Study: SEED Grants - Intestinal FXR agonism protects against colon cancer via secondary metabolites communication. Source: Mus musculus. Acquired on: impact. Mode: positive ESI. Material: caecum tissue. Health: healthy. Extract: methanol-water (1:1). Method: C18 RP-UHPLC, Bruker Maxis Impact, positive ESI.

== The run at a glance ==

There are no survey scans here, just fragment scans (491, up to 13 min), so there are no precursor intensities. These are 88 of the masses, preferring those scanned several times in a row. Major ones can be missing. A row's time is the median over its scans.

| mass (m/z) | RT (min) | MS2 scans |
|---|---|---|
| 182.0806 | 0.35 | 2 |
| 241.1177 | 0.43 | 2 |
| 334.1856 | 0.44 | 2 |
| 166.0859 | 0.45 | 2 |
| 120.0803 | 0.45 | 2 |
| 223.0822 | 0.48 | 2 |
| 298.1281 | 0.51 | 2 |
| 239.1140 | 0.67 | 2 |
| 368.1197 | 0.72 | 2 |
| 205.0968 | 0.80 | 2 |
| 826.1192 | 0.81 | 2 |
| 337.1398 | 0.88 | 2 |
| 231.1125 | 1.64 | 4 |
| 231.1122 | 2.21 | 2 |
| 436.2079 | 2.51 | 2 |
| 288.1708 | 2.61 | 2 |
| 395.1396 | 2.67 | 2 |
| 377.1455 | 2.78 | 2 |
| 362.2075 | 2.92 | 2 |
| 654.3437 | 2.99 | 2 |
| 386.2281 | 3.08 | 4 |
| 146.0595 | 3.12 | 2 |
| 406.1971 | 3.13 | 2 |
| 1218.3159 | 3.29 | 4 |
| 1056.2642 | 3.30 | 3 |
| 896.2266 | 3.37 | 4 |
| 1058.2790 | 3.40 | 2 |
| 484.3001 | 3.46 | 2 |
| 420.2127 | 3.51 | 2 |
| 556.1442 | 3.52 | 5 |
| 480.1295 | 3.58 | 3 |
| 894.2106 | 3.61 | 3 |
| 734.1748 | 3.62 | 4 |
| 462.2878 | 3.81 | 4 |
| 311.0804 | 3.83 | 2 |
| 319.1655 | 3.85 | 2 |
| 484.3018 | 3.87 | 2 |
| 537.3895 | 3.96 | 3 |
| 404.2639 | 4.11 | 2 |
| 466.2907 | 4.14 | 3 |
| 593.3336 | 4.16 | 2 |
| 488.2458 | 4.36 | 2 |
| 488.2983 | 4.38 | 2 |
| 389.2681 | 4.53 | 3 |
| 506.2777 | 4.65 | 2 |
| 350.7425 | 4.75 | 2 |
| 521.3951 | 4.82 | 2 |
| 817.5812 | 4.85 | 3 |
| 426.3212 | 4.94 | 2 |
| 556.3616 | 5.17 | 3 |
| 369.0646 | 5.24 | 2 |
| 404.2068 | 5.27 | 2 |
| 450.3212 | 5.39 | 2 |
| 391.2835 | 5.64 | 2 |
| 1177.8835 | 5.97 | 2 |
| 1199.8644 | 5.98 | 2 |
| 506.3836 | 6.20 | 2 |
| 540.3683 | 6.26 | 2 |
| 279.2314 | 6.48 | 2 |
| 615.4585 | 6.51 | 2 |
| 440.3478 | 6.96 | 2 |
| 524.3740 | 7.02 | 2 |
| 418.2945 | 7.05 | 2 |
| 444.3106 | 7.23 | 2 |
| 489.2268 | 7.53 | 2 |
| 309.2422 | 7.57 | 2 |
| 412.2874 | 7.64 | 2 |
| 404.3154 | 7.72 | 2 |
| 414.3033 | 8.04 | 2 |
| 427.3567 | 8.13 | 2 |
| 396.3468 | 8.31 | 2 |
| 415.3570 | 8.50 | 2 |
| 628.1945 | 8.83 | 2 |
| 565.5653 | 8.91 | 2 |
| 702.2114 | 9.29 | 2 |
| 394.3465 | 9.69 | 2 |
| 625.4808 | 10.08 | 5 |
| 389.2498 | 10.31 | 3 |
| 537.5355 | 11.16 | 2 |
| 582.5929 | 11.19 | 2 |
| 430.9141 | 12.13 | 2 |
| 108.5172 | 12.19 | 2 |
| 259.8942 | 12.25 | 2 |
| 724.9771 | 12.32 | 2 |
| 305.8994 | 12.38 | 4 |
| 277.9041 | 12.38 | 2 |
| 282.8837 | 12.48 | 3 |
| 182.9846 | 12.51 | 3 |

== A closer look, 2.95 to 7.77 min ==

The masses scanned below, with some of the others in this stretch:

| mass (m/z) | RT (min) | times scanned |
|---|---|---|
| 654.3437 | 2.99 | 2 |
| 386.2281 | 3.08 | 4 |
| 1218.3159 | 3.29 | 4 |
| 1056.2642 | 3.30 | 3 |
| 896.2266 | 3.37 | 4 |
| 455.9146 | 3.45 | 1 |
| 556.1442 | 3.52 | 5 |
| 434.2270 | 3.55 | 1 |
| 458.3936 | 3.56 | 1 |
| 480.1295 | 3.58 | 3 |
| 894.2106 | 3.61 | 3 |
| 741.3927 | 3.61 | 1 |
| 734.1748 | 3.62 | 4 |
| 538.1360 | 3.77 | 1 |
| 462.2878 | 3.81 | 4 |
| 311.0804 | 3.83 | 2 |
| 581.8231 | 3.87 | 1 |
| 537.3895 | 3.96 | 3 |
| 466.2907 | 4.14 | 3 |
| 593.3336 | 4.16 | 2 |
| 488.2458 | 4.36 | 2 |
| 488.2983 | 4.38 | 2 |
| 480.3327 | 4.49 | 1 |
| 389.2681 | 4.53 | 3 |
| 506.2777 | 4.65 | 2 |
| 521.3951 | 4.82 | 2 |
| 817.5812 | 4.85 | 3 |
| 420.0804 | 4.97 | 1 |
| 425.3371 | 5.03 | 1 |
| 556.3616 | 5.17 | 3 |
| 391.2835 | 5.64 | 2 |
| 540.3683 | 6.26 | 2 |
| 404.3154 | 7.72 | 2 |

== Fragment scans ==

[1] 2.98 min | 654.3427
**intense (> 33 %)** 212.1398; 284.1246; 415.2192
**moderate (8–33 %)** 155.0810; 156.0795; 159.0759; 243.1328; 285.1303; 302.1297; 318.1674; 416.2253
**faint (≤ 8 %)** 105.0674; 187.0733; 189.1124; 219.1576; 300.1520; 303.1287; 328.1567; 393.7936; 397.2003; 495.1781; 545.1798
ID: Fragments with one fitting formula: 159.0759 C6H11N2O3+, 155.0810 C7H11N2O2+. No confident formula. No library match.

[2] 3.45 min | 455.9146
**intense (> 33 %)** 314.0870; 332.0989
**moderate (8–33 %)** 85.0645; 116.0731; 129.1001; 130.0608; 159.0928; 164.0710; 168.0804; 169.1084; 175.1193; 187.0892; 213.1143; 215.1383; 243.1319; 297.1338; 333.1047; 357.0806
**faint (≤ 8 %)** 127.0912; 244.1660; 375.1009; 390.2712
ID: Fragments with one fitting formula: 85.0645 C5H9O+. No confident formula. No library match.

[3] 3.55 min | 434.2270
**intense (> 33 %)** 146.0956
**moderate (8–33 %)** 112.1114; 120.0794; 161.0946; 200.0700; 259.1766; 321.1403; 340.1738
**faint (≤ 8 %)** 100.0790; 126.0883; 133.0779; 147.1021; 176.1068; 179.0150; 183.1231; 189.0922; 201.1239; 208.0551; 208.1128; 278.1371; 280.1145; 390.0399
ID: Fragments with one fitting formula: 146.0956 C10H12N+, 112.1114 C7H14N+. No confident formula. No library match.

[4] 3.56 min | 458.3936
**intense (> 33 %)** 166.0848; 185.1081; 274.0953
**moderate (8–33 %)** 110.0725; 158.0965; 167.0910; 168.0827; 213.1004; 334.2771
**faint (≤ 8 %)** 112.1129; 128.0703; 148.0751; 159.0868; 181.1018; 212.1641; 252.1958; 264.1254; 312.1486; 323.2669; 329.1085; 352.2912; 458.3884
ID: Fragments with one fitting formula: 158.0965 C11H12N+, 128.0703 C6H10NO2+. No confident formula. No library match.

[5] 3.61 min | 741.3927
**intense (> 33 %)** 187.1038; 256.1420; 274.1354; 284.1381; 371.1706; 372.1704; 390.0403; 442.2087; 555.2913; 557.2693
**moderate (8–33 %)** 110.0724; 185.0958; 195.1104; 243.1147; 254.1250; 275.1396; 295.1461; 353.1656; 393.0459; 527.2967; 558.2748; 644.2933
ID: Likely formula C36H52N8O9 ([M+H]+, ion C36H53N8O9+). This scan alone may not settle the call. Confidence 0.89.
Assigned peaks:
- 185.0958 C13H13O+
- 274.1354 C6H20N5O7+
- 284.1381 C16H18N3O2+
- 557.2693 C27H37N6O7+
- 644.2933 C34H40N6O7+•

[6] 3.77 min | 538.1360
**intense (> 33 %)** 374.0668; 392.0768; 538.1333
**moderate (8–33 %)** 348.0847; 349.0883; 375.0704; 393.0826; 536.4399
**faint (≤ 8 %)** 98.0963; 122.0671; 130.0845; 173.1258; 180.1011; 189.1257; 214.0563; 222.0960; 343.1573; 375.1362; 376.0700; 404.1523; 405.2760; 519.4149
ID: Precursor loses C6H10O4 to 392.0768. Fragments with one fitting formula: 98.0963 C6H12N+. No confident formula. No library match.

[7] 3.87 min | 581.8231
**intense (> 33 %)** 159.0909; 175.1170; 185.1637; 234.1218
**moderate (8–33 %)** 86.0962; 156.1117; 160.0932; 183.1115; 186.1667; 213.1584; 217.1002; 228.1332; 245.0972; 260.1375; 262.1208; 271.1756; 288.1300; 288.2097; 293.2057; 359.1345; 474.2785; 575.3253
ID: Fragments with one fitting formula: 159.0909 C10H11N2+, 86.0962 C5H12N+. No confident formula. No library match.

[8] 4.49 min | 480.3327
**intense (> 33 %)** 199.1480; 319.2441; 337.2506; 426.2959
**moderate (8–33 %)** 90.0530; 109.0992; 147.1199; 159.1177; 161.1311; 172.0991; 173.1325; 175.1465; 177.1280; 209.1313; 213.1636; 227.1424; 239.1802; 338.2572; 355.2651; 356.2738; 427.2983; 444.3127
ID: Ion formula probably C27H46NO6+. This scan alone may not settle the call.

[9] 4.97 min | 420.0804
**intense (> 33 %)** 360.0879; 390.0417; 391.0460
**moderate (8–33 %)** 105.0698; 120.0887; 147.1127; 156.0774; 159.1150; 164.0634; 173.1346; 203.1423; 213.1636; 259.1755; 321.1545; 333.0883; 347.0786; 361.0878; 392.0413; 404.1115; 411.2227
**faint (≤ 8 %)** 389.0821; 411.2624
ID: Fragments with one fitting formula: 147.1127 C6H15N2O2+, 105.0698 C8H9+. No confident formula. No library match.

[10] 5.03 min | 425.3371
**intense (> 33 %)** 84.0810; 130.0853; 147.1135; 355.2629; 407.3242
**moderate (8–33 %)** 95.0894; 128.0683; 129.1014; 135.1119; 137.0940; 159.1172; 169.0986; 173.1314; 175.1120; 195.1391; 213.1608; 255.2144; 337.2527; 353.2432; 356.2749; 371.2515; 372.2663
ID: Ion formula probably C24H45N2O4+. Confidence 0.80. Likely class: Carboxylic acids and derivatives.
Assigned peaks:
- 84.0810 C5H10N+
- 129.1014 C6H13N2O+
- 130.0853 C6H12NO2+
- 135.1119 C5H15N2O2+
- 159.1172 C12H15+
- 173.1314 C13H17+
- 175.1120 C12H15O+
- 353.2432 C19H33N2O4+ loss of C5H12
- 407.3242 C24H43N2O3+ loss of H2O

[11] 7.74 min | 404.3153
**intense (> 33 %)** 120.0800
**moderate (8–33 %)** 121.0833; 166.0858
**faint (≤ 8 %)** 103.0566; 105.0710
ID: Formula C25H41NO3, ion [M+H]+. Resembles Phe-C16:0 (CCCCCCCCCCCCCCCC(=O)NC(Cc1ccccc1)C(=O)O) but not peak for peak; possibly an isomer. The spectrum does not separate it from FA 16:0 amide of phenylalanine.
Assigned peaks:
- 120.0800 C8H10N+
- 166.0858 C9H12NO2+

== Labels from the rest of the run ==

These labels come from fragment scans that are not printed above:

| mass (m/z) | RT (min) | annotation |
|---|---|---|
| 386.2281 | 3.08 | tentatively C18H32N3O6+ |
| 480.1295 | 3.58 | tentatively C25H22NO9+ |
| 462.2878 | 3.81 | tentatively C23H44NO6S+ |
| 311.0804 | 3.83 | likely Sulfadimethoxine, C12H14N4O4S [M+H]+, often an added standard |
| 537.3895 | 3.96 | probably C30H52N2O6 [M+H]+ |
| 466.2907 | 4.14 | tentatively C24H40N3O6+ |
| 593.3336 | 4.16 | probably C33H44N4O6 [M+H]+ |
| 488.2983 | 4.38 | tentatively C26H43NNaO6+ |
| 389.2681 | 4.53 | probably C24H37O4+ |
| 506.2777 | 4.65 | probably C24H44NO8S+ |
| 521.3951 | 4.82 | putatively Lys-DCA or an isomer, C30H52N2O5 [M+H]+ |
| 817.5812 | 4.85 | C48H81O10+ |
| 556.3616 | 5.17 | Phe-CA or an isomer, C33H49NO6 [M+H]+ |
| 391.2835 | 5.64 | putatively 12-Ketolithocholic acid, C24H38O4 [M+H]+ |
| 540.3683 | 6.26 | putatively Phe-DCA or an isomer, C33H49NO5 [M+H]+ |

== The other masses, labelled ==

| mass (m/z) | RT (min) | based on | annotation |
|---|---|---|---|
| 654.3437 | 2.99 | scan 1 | unknown |
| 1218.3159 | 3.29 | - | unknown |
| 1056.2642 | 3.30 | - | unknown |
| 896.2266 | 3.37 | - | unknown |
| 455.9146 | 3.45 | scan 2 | unknown |
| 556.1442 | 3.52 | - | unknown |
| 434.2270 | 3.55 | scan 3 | unknown |
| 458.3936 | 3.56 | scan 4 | unknown |
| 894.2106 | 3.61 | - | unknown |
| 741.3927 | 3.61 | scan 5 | probably C36H52N8O9 [M+H]+ |
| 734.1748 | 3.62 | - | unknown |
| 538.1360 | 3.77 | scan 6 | unknown |
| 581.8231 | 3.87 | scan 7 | unknown |
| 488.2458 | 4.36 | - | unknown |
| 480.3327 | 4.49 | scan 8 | tentatively C27H46NO6+ |
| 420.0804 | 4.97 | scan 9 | unknown |
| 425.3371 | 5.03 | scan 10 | tentatively C24H45N2O4+ |
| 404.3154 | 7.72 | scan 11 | tentatively Phe-C16:0 or an isomer, C25H41NO3 [M+H]+ |